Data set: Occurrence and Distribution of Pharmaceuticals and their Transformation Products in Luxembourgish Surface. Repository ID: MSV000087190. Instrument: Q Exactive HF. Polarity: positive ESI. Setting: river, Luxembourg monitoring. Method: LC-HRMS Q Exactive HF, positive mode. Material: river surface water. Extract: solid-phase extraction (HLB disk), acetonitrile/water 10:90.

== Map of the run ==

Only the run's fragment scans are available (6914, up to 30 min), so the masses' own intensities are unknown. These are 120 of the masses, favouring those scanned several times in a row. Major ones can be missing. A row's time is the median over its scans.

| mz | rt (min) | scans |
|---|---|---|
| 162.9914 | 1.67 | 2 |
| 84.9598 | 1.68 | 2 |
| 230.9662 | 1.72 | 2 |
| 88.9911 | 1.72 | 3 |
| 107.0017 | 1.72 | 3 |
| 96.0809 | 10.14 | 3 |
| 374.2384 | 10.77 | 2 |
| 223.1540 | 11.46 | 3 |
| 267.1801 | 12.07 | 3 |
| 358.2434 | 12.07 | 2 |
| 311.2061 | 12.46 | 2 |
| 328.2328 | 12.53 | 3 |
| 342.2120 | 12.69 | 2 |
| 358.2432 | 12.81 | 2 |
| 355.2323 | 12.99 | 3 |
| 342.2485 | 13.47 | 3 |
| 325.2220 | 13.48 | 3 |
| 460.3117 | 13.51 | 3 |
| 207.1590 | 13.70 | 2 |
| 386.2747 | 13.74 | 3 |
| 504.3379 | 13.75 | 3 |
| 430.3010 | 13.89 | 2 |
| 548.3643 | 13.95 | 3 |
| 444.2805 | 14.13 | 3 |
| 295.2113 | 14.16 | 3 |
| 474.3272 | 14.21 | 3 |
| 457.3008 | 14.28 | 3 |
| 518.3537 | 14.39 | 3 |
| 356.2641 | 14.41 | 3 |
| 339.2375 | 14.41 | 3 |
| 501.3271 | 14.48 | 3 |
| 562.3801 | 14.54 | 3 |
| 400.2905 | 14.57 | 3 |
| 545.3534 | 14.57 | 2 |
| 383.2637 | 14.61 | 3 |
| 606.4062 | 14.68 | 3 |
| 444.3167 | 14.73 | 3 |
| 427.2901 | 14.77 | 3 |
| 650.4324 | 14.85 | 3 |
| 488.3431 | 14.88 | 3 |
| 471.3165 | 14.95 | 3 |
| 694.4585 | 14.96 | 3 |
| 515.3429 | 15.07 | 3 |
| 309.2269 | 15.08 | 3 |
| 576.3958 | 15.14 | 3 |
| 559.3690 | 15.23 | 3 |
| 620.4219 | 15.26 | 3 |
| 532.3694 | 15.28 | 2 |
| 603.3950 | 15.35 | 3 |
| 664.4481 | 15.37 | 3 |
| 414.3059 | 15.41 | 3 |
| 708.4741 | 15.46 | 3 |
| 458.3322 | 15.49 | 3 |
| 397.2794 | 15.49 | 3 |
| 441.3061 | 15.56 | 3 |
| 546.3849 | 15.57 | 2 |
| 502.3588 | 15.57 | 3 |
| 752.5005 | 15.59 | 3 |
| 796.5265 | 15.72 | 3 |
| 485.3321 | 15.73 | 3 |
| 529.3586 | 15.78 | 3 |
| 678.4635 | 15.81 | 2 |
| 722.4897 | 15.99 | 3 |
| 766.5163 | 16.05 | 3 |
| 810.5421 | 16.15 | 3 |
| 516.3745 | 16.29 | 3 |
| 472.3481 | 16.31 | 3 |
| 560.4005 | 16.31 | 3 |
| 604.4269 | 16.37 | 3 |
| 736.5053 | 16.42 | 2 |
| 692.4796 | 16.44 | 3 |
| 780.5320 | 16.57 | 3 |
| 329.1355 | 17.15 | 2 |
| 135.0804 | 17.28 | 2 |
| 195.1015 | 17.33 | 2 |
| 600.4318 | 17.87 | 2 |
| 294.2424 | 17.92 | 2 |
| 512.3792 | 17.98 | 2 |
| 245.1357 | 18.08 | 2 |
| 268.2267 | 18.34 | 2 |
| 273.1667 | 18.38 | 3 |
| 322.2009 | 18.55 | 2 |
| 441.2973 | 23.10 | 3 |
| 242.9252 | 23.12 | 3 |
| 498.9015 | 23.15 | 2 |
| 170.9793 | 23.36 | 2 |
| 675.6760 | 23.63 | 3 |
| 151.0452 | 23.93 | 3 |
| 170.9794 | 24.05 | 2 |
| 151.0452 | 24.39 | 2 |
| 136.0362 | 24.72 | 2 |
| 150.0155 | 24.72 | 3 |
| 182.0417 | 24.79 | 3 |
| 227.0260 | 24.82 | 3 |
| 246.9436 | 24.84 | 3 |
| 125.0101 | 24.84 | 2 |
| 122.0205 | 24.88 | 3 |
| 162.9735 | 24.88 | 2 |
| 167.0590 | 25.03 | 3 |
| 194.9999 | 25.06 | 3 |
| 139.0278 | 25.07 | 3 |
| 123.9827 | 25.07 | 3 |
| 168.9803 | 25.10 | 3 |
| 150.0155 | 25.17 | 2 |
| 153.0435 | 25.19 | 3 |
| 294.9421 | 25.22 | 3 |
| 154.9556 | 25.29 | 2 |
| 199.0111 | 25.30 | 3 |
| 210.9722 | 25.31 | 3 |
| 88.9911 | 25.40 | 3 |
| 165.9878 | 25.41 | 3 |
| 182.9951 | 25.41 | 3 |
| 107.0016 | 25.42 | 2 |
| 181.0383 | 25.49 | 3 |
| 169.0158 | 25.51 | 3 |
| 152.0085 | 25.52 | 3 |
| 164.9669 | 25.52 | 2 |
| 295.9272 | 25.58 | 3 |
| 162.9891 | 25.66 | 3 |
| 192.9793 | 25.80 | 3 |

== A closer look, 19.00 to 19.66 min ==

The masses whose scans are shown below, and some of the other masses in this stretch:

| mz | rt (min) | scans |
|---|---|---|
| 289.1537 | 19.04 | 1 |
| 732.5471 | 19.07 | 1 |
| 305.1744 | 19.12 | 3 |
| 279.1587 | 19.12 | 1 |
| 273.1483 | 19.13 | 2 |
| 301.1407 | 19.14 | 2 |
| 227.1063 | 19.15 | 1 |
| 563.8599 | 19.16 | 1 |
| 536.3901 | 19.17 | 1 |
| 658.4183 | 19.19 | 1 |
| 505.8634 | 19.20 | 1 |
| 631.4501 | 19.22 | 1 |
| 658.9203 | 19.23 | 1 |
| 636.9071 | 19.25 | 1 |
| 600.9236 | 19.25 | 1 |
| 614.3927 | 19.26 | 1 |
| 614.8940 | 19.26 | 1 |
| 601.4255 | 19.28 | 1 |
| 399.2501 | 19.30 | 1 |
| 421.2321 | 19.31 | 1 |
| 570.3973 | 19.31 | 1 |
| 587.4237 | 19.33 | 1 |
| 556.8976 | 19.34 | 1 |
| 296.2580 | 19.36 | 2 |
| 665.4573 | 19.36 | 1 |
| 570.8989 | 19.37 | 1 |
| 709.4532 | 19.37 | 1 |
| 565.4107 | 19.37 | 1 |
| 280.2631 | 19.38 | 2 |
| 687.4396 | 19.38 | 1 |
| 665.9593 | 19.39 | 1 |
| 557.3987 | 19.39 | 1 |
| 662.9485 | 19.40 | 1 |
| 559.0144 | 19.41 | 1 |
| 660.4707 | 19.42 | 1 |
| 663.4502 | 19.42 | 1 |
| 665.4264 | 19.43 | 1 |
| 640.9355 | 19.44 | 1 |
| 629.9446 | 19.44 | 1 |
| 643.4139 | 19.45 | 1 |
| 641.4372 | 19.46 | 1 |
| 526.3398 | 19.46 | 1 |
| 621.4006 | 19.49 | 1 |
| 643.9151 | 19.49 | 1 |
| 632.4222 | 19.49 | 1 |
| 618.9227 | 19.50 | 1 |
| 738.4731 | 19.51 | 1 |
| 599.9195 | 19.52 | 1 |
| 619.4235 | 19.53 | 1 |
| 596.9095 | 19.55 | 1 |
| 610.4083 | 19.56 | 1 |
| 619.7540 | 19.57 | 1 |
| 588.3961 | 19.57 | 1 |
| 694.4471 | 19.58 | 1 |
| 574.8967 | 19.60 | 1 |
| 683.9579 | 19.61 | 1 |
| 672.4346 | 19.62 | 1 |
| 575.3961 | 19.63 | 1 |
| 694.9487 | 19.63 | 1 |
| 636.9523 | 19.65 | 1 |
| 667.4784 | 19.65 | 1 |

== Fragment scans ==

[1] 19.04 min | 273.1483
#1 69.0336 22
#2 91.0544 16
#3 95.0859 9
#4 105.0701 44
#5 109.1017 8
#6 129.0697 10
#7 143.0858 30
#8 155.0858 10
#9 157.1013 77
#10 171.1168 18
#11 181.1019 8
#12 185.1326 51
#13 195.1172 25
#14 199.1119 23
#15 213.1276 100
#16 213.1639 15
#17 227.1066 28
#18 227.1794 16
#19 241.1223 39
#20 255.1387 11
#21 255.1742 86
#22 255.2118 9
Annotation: Composition C17H21O3+; not identified further.
Annotated peaks:
  69.0336: C4H5O+
  91.0544: C7H7+
  95.0859: C7H11+
  105.0701: C8H9+
  109.1017: C8H13+
  129.0697: C10H9+
  143.0858: C11H11+
  155.0858: C12H11+
  157.1013: C12H13+
  171.1168: C13H15+
  181.1019: C14H13+ (C3H8O3 lost)
  185.1326: C14H17+ (C3H4O3 lost)
  195.1172: C15H15+ (C2H6O3 lost)
  199.1119: C14H15O+ (C3H6O2 lost)
  213.1276: C15H17O+ (C2H4O2 lost)
  227.1066: C15H15O2+ (C2H6O lost)
  241.1223: C16H17O2+ (CH4O lost)
  255.1387: C17H19O2+ (H2O lost)

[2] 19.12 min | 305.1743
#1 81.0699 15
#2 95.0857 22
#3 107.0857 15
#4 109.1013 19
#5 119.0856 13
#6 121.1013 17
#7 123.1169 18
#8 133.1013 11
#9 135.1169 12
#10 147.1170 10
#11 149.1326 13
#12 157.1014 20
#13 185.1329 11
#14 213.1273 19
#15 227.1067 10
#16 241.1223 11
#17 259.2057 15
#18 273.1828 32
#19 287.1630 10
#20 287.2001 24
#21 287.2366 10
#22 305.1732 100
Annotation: Best ion formula, uncertain: C18H25O4+. A better scan would help confirm this.
Annotated peaks:
  81.0699: C6H9+
  95.0857: C7H11+
  107.0857: C8H11+
  109.1013: C8H13+
  119.0856: C9H11+
  121.1013: C9H13+
  123.1169: C9H15+
  133.1013: C10H13+
  135.1169: C10H15+
  147.1170: C11H15+
  149.1326: C11H17+
  157.1014: C12H13+
  185.1329: C14H17+
  213.1273: C15H17O+ (C3H8O3 lost)
  227.1067: C15H15O2+
  241.1223: C16H17O2+
  305.1732: C18H25O4+ precursor

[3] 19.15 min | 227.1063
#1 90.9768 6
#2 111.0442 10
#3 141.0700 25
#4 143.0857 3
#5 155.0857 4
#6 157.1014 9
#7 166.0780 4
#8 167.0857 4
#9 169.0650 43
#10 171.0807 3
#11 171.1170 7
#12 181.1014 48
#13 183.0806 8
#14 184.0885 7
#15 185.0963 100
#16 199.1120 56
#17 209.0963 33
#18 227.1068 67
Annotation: Composition C15H15O2+; not identified further.
Annotated peaks:
  111.0442: C6H7O2+
  141.0700: C11H9+ (C4H6O2 lost)
  155.0857: C12H11+ (C3H4O2 lost)
  157.1014: C12H13+ (C3H2O2 lost)
  169.0650: C12H9O+ (C3H6O lost)
  171.1170: C13H15+ (C2O2 lost)
  181.1014: C14H13+ (CH2O2 lost)
  183.0806: C13H11O+ (C2H4O lost)
  185.0963: C13H13O+ (C2H2O lost)
  199.1120: C14H15O+ (CO lost)
  209.0963: C15H13O+ (H2O lost)
  227.1068: C15H15O2+ precursor

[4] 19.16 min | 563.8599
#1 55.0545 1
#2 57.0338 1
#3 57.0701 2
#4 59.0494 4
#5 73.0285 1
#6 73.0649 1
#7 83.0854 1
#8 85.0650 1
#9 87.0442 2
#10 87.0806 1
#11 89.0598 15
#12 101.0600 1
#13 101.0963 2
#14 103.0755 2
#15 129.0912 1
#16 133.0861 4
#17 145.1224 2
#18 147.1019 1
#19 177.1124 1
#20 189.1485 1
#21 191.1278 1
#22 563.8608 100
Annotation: Small ions: 147.1019 C7H15O3+, 133.0861 C6H13O3+, 129.0912 C7H13O2+, 103.0755 C5H11O2+, 101.0963 C6H13O+, 101.0600 C5H9O2+, 89.0598 C4H9O2+, 87.0806 C5H11O+, 87.0442 C4H7O2+, 85.0650 C5H9O+, 73.0649 C4H9O+, 73.0285 C3H5O2+, 59.0494 C3H7O+, 57.0701 C4H9+, 57.0338 C3H5O+. Commonly read as 133.0861 (polyethylene glycol unit), 89.0598 (polyethylene glycol unit), though other structures fit.

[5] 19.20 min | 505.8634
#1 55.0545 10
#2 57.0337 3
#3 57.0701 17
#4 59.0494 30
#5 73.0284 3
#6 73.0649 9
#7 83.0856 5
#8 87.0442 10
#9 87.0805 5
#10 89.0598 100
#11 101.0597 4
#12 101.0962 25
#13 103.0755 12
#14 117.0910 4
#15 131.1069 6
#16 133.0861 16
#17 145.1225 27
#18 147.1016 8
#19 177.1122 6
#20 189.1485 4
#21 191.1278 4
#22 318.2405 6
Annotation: Small ions: 145.1225 C8H17O2+, 131.1069 C7H15O2+, 103.0755 C5H11O2+, 101.0962 C6H13O+, 89.0598 C4H9O2+, 87.0442 C4H7O2+, 83.0856 C6H11+, 73.0649 C4H9O+, 59.0494 C3H7O+, 57.0701 C4H9+, 55.0545 C4H7+. Commonly read as 89.0598 (polyethylene glycol unit), though other structures fit.

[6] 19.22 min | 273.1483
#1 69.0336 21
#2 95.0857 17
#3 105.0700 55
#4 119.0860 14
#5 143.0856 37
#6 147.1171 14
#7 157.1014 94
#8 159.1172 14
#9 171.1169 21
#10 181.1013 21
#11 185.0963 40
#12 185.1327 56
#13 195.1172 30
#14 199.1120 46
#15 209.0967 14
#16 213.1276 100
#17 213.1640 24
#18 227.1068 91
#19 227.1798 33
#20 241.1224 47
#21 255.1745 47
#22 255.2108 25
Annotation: Composition C17H21O3+; not identified further.
Annotated peaks:
  69.0336: C4H5O+
  95.0857: C7H11+
  105.0700: C8H9+
  119.0860: C9H11+
  143.0856: C11H11+
  147.1171: C11H15+
  157.1014: C12H13+
  159.1172: C12H15+
  171.1169: C13H15+
  181.1013: C14H13+ (C3H8O3 lost)
  185.0963: C13H13O+ (C4H8O2 lost)
  185.1327: C14H17+ (C3H4O3 lost)
  195.1172: C15H15+ (C2H6O3 lost)
  199.1120: C14H15O+ (C3H6O2 lost)
  209.0967: C15H13O+
  213.1276: C15H17O+ (C2H4O2 lost)
  227.1068: C15H15O2+ (C2H6O lost)
  241.1224: C16H17O2+ (CH4O lost)

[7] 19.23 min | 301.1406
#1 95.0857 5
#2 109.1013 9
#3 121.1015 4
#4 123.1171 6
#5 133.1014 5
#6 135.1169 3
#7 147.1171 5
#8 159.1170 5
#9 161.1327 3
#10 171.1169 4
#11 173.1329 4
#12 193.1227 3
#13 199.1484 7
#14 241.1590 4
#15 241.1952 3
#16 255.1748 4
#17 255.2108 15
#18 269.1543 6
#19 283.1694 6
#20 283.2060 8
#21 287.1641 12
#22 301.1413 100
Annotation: Best ion formula, uncertain: C16H22NaO4+. A better scan would help confirm this.
Annotated peaks:
  95.0857: C7H11+
  109.1013: C8H13+
  121.1015: C9H13+
  123.1171: C9H15+
  133.1014: C10H13+
  135.1169: C10H15+
  147.1171: C11H15+
  159.1170: C12H15+
  161.1327: C12H17+
  171.1169: C13H15+
  173.1329: C13H17+
  193.1227: C12H17O2+
  199.1484: C15H19+
  301.1413: C16H22NaO4+ precursor

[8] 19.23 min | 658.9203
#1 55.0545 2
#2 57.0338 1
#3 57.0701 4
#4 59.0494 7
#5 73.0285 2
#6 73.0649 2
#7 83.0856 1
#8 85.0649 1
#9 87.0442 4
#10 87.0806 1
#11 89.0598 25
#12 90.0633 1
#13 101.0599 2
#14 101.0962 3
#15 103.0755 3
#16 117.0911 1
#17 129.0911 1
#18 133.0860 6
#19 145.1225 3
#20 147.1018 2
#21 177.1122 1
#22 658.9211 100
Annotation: Small ions: 147.1018 C7H15O3+, 103.0755 C5H11O2+, 101.0962 C6H13O+, 101.0599 C5H9O2+, 89.0598 C4H9O2+, 87.0442 C4H7O2+, 85.0649 C5H9O+, 73.0649 C4H9O+, 73.0285 C3H5O2+, 59.0494 C3H7O+, 57.0701 C4H9+, 55.0545 C4H7+. Commonly read as 89.0598 (polyethylene glycol unit), though other structures fit.

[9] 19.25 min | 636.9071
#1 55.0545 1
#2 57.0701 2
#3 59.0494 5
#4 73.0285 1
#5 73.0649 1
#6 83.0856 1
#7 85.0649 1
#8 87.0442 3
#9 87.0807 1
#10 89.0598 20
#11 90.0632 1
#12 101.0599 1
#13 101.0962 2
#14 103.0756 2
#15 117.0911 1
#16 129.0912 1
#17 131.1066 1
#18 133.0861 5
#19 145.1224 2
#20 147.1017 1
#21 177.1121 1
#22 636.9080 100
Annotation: Small ions: 103.0756 C5H11O2+, 101.0962 C6H13O+, 101.0599 C5H9O2+, 89.0598 C4H9O2+, 87.0442 C4H7O2+, 85.0649 C5H9O+, 73.0285 C3H5O2+, 59.0494 C3H7O+, 57.0701 C4H9+, 55.0545 C4H7+. Commonly read as 89.0598 (polyethylene glycol unit), though other structures fit.

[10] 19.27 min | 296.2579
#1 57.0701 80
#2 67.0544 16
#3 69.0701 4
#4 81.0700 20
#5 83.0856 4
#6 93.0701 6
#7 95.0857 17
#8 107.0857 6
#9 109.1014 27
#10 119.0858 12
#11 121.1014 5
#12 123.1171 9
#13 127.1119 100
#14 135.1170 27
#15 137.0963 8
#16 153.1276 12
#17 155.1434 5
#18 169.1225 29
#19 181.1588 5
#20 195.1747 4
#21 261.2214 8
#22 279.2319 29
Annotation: Composition C18H34NO2+; not identified further.
Annotated peaks:
  57.0701: C4H9+
  67.0544: C5H7+
  69.0701: C5H9+
  81.0700: C6H9+
  93.0701: C7H9+
  95.0857: C7H11+
  107.0857: C8H11+
  109.1014: C8H13+
  119.0858: C9H11+
  121.1014: C9H13+
  123.1171: C9H15+
  127.1119: C8H15O+
  135.1170: C10H15+
  137.0963: C9H13O+
  153.1276: C10H17O+
  155.1434: C10H19O+
  169.1225: C10H17O2+
  181.1588: C12H21O+
  261.2214: C18H29O+ (H2O + NH3 lost)
  279.2319: C18H31O2+ (NH3 lost)

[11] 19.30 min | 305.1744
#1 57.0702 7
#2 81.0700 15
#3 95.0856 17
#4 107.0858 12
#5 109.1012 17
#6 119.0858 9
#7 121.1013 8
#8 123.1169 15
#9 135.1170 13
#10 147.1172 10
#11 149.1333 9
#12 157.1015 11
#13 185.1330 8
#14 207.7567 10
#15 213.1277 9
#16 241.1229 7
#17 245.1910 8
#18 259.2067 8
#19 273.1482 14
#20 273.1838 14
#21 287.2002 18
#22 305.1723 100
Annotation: Precursor loses CH4O to 273.1482. Small ions: 157.1015 C12H13+, 149.1333 C11H17+, 147.1172 C11H15+, 135.1170 C10H15+, 123.1169 C9H15+, 121.1013 C9H13+, 119.0858 C9H11+, 109.1012 C8H13+, 107.0858 C8H11+, 95.0856 C7H11+, 81.0700 C6H9+, 57.0702 C4H9+.

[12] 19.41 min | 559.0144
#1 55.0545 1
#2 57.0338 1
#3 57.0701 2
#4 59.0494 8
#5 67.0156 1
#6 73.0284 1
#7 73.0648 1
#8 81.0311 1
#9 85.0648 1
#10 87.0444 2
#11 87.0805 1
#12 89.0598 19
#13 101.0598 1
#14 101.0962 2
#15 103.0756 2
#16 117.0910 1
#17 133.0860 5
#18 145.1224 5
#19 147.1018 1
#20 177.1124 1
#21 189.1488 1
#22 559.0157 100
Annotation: Small ions: 147.1018 C7H15O3+, 103.0756 C5H11O2+, 101.0598 C5H9O2+, 89.0598 C4H9O2+, 87.0444 C4H7O2+, 59.0494 C3H7O+, 57.0701 C4H9+. Commonly read as 89.0598 (polyethylene glycol unit), though other structures fit.

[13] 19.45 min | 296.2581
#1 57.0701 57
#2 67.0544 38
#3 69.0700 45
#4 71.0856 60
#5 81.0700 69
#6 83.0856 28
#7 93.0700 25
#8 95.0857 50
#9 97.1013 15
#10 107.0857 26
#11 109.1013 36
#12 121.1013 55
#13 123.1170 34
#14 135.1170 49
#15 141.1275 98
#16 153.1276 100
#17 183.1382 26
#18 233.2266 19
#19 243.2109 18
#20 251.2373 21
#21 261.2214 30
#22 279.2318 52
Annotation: Composition C18H34NO2+; not identified further.
Annotated peaks:
  57.0701: C4H9+
  67.0544: C5H7+
  69.0700: C5H9+
  71.0856: C5H11+
  81.0700: C6H9+
  83.0856: C6H11+
  93.0700: C7H9+
  95.0857: C7H11+
  97.1013: C7H13+
  107.0857: C8H11+
  109.1013: C8H13+
  121.1013: C9H13+
  123.1170: C9H15+
  135.1170: C10H15+
  141.1275: C9H17O+
  153.1276: C10H17O+
  183.1382: C11H19O2+
  233.2266: C17H29+ (CH5NO2 lost)
  243.2109: C18H27+ (2 H2O + NH3 lost)
  251.2373: C17H31O+ (CH3NO lost)
  261.2214: C18H29O+ (H2O + NH3 lost)
  279.2318: C18H31O2+ (NH3 lost)

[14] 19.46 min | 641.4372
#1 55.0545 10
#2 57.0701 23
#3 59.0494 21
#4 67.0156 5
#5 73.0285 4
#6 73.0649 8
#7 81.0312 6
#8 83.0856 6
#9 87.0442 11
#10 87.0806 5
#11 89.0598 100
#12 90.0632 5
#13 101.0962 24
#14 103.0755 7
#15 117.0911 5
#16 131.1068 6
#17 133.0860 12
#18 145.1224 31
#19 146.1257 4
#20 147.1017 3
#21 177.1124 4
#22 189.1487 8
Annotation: Small ions: 103.0755 C5H11O2+, 101.0962 C6H13O+, 89.0598 C4H9O2+, 87.0442 C4H7O2+, 83.0856 C6H11+, 73.0649 C4H9O+, 59.0494 C3H7O+, 57.0701 C4H9+, 55.0545 C4H7+. Commonly read as 89.0598 (polyethylene glycol unit), though other structures fit. Tentative formulas, best first: C34H61N2O9+, score 0.39.

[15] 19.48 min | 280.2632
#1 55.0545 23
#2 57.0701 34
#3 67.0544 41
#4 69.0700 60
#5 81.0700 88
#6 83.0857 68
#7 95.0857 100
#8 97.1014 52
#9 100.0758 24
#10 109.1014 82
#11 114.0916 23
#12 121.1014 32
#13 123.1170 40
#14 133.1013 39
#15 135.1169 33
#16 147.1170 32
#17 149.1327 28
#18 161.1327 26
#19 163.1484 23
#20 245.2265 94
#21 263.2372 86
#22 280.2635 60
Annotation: Composition C18H34NO+; not identified further. Likely class: Fatty Acyls.
Annotated peaks:
  55.0545: C4H7+
  57.0701: C4H9+
  67.0544: C5H7+
  69.0700: C5H9+
  81.0700: C6H9+
  83.0857: C6H11+
  95.0857: C7H11+
  97.1014: C7H13+
  100.0758: C5H10NO+
  109.1014: C8H13+
  114.0916: C6H12NO+
  121.1014: C9H13+
  123.1170: C9H15+
  133.1013: C10H13+
  135.1169: C10H15+
  147.1170: C11H15+
  149.1327: C11H17+
  163.1484: C12H19+
  245.2265: C18H29+ (H2O + NH3 lost)
  263.2372: C18H31O+ (NH3 lost)
  280.2635: C18H34NO+ precursor

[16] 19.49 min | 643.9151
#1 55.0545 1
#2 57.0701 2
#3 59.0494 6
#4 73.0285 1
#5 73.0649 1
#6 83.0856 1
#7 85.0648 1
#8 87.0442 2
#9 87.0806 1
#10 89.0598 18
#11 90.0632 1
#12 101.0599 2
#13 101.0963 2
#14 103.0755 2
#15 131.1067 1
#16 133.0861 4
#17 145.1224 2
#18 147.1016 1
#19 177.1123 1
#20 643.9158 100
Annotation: Small ions: 103.0755 C5H11O2+, 101.0963 C6H13O+, 101.0599 C5H9O2+, 89.0598 C4H9O2+, 87.0442 C4H7O2+, 73.0285 C3H5O2+, 59.0494 C3H7O+, 57.0701 C4H9+, 55.0545 C4H7+. Commonly read as 89.0598 (polyethylene glycol unit), though other structures fit.

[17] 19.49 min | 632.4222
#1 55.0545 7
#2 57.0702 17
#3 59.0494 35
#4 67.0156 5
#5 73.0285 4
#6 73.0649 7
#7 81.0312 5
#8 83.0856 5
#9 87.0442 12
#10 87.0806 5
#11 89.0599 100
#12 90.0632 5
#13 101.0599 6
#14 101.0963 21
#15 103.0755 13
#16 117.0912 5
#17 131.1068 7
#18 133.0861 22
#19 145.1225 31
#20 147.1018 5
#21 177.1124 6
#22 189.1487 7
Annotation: Ion C29H62NO13+, likely [M+NH4]+ of C29H58O13; structure open.
Annotated peaks:
  55.0545: C4H7+
  57.0702: C4H9+
  59.0494: C3H7O+
  73.0649: C4H9O+
  83.0856: C6H11+
  87.0442: C4H7O2+
  87.0806: C5H11O+
  89.0599: C4H9O2+
  101.0599: C5H9O2+
  101.0963: C6H13O+
  103.0755: C5H11O2+
  117.0912: C6H13O2+
  131.1068: C7H15O2+
  133.0861: C6H13O3+
  145.1225: C8H17O2+
  147.1018: C7H15O3+
  177.1124: C8H17O4+
  189.1487: C10H21O3+

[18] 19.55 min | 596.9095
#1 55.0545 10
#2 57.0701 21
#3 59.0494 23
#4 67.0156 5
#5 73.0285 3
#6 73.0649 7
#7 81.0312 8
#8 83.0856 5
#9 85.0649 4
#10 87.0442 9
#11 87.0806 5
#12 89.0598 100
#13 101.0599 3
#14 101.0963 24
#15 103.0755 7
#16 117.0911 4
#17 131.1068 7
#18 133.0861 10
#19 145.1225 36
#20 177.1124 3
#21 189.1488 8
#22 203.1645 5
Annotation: Small ions: 131.1068 C7H15O2+, 103.0755 C5H11O2+, 101.0963 C6H13O+, 89.0598 C4H9O2+, 87.0806 C5H11O+, 87.0442 C4H7O2+, 83.0856 C6H11+, 73.0649 C4H9O+, 59.0494 C3H7O+, 57.0701 C4H9+, 55.0545 C4H7+. Commonly read as 89.0598 (polyethylene glycol unit), though other structures fit.

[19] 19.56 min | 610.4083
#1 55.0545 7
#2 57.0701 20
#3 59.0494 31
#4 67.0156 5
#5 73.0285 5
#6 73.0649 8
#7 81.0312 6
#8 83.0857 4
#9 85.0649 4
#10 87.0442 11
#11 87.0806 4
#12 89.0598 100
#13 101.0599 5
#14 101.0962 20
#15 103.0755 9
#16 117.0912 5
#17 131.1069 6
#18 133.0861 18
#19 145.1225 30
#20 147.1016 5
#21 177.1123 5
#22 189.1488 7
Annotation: Tentative formulas, best first: C30H61NO9P+, score 0.57. The first would be C30H60NO9P as [M+H]+. Under C30H61NO9P+: assigned product ions: 189.1488 C10H21O3+, 177.1123 C8H17O4+, 147.1016 C7H15O3+, 145.1225 C8H17O2+, 133.0861 C6H13O3+, 131.1069 C7H15O2+, 117.0912 C6H13O2+, 103.0755 C5H11O2+, 101.0962 C6H13O+, 101.0599 C5H9O2+, 89.0598 C4H9O2+, 87.0806 C5H11O+, 87.0442 C4H7O2+, 83.0857 C6H11+, 73.0649 C4H9O+, 73.0285 C3H5O2+, 59.0494 C3H7O+, 57.0701 C4H9+, 55.0545 C4H7+.

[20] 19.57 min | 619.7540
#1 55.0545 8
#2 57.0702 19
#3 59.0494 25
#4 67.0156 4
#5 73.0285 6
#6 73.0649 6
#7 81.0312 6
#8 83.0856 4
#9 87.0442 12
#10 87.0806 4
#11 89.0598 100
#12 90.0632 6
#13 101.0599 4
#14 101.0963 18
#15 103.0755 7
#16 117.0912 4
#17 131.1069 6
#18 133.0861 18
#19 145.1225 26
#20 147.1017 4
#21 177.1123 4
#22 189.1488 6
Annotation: Small ions: 133.0861 C6H13O3+, 131.1069 C7H15O2+, 103.0755 C5H11O2+, 101.0963 C6H13O+, 89.0598 C4H9O2+, 87.0442 C4H7O2+, 73.0649 C4H9O+, 73.0285 C3H5O2+, 59.0494 C3H7O+, 57.0702 C4H9+, 55.0545 C4H7+. Commonly read as 133.0861 (polyethylene glycol unit), 89.0598 (polyethylene glycol unit), though other structures fit.

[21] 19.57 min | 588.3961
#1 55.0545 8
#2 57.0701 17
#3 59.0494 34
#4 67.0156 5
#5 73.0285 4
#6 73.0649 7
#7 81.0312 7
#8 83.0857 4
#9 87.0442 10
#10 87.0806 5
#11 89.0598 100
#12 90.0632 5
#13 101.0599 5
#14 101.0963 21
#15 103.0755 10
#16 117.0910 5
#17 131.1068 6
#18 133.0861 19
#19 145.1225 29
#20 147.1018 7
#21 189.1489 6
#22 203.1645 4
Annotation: Ion C27H58NO12+, likely [M+NH4]+ of C27H54O12; structure open.
Annotated peaks:
  55.0545: C4H7+
  57.0701: C4H9+
  59.0494: C3H7O+
  73.0285: C3H5O2+
  73.0649: C4H9O+
  83.0857: C6H11+
  87.0442: C4H7O2+
  87.0806: C5H11O+
  89.0598: C4H9O2+
  101.0599: C5H9O2+
  101.0963: C6H13O+
  103.0755: C5H11O2+
  117.0910: C6H13O2+
  131.1068: C7H15O2+
  133.0861: C6H13O3+
  145.1225: C8H17O2+
  147.1018: C7H15O3+
  189.1489: C10H21O3+
  203.1645: C11H23O3+

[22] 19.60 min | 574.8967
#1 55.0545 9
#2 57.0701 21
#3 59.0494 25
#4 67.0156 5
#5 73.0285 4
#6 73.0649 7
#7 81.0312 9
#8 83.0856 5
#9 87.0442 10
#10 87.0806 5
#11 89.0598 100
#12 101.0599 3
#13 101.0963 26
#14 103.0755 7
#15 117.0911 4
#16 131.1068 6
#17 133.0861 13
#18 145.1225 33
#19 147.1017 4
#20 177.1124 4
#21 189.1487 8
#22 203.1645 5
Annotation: Small ions: 133.0861 C6H13O3+, 131.1068 C7H15O2+, 103.0755 C5H11O2+, 101.0963 C6H13O+, 89.0598 C4H9O2+, 87.0442 C4H7O2+, 83.0856 C6H11+, 73.0649 C4H9O+, 59.0494 C3H7O+, 57.0701 C4H9+, 55.0545 C4H7+. Commonly read as 89.0598 (polyethylene glycol unit), though other structures fit.

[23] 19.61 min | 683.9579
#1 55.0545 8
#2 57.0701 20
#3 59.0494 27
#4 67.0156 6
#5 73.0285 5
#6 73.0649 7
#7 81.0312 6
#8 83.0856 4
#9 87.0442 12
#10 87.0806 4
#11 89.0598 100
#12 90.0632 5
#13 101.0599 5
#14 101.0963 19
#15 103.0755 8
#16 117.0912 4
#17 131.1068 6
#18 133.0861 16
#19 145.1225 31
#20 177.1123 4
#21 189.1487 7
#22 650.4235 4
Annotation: Small ions: 145.1225 C8H17O2+, 133.0861 C6H13O3+, 131.1068 C7H15O2+, 103.0755 C5H11O2+, 101.0963 C6H13O+, 89.0598 C4H9O2+, 87.0442 C4H7O2+, 73.0649 C4H9O+, 59.0494 C3H7O+, 57.0701 C4H9+, 55.0545 C4H7+. Commonly read as 133.0861 (polyethylene glycol unit), 89.0598 (polyethylene glycol unit), though other structures fit.

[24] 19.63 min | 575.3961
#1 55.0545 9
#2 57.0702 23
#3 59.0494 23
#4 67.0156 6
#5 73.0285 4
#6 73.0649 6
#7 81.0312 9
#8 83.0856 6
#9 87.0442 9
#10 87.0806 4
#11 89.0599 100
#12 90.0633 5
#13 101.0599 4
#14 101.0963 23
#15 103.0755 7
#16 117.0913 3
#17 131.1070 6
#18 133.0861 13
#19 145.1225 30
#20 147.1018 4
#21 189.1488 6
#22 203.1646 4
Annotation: Small ions: 145.1225 C8H17O2+, 133.0861 C6H13O3+, 131.1070 C7H15O2+, 103.0755 C5H11O2+, 101.0963 C6H13O+, 89.0599 C4H9O2+, 87.0442 C4H7O2+, 83.0856 C6H11+, 73.0649 C4H9O+, 59.0494 C3H7O+, 57.0702 C4H9+, 55.0545 C4H7+. Commonly read as 89.0599 (polyethylene glycol unit), though other structures fit. Tentative formulas, best first: C34H55O7+, score 0.40.

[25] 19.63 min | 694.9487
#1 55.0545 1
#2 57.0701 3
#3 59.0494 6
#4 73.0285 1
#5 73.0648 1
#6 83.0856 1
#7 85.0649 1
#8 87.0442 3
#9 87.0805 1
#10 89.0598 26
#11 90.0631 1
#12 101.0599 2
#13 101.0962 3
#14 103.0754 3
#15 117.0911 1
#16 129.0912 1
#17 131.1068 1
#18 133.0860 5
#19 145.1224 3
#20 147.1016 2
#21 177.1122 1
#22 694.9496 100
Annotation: Small ions: 101.0962 C6H13O+, 101.0599 C5H9O2+, 89.0598 C4H9O2+, 87.0442 C4H7O2+, 59.0494 C3H7O+, 57.0701 C4H9+, 55.0545 C4H7+. Commonly read as 89.0598 (polyethylene glycol unit), though other structures fit.

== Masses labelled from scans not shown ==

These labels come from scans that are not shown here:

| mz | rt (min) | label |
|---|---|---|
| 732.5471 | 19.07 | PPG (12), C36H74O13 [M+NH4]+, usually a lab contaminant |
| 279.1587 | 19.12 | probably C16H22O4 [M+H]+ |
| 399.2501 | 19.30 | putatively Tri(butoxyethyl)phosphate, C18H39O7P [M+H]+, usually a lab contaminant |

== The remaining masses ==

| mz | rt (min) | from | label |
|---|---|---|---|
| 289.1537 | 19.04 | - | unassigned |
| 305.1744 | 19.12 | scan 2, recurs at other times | tentatively C18H25O4+ (perhaps background, or a peak's tail) |
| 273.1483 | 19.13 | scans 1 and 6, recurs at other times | C17H21O3+ (perhaps background, or a peak's tail) |
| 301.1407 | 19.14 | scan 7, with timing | probably [M+Na]+ of the molecule that gives 279.1587 (C16H22O4) |
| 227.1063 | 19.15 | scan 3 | C15H15O2+ |
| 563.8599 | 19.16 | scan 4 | unassigned |
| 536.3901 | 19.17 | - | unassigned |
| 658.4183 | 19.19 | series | probably an ethoxylated polymer, one of a series with steps of C2H4O |
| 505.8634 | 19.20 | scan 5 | unassigned |
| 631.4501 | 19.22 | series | probably an ethoxylated polymer, one of a series with steps of C2H4O |
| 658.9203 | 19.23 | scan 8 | unassigned |
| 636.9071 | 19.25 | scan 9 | unassigned |
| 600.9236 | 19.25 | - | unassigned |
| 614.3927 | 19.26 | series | probably an ethoxylated polymer, one of a series with steps of C2H4O |
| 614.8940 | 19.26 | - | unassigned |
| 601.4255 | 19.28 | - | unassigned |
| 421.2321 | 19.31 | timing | probably [M+Na]+ of the molecule that gives 399.2501 (putatively Tri(butoxyethyl)phosphate), usually a lab contaminant |
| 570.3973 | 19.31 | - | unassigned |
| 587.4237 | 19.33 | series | probably an ethoxylated polymer, one of a series with steps of C2H4O |
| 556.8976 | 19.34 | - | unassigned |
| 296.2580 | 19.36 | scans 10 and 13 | C18H34NO2+ |
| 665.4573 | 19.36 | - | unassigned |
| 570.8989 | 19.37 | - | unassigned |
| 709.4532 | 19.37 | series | probably an ethoxylated polymer, one of a series with steps of C2H4O |
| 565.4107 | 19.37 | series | probably an ethoxylated polymer, one of a series with steps of C2H4O |
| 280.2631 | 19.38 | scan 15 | C18H34NO+ |
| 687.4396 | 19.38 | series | probably an ethoxylated polymer, one of a series with steps of C2H4O |
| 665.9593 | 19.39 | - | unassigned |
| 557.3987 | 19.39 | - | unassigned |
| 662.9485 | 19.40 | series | probably an ethoxylated polymer, one of a series with steps of C2H4O |
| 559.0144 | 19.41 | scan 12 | unassigned |
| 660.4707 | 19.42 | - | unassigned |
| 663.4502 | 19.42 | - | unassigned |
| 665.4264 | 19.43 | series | probably an ethoxylated polymer, one of a series with steps of C2H4O |
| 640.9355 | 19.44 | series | probably an ethoxylated polymer, one of a series with steps of C2H4O |
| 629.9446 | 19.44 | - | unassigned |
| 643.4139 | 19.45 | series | probably an ethoxylated polymer, one of a series with steps of C2H4O |
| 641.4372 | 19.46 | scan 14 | unassigned |
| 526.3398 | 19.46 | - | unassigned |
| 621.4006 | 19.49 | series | probably an ethoxylated polymer, one of a series with steps of C2H4O |
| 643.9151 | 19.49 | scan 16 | unassigned |
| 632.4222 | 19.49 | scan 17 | probably C29H58O13 [M+NH4]+ |
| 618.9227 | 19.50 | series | probably an ethoxylated polymer, one of a series with steps of C2H4O |
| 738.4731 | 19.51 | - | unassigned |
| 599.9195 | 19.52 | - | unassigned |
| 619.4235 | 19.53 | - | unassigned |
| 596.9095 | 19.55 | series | probably an ethoxylated polymer, one of a series with steps of C2H4O |
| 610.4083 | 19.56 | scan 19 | unassigned |
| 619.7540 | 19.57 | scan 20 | unassigned |
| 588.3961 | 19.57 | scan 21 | probably C27H54O12 [M+NH4]+ |
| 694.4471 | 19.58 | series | probably an ethoxylated polymer, one of a series with steps of C2H4O |
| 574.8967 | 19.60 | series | probably an ethoxylated polymer, one of a series with steps of C2H4O |
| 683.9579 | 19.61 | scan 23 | unassigned |
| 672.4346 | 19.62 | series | probably an ethoxylated polymer, one of a series with steps of C2H4O |
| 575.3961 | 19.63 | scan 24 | unassigned |
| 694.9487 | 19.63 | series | probably an ethoxylated polymer, one of a series with steps of C2H4O |
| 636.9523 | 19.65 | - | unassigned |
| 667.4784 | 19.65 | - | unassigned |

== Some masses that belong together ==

- At 19.12 min, 2 masses probably come from one molecule, C16H22O4: 279.1587 [M+H]+ and 301.1407 [M+Na]+.
- At 19.30 min, 2 masses probably come from one molecule, putatively Tri(butoxyethyl)phosphate (C18H39O7P), usually a lab contaminant: 399.2501 [M+H]+ and 421.2321 [M+Na]+.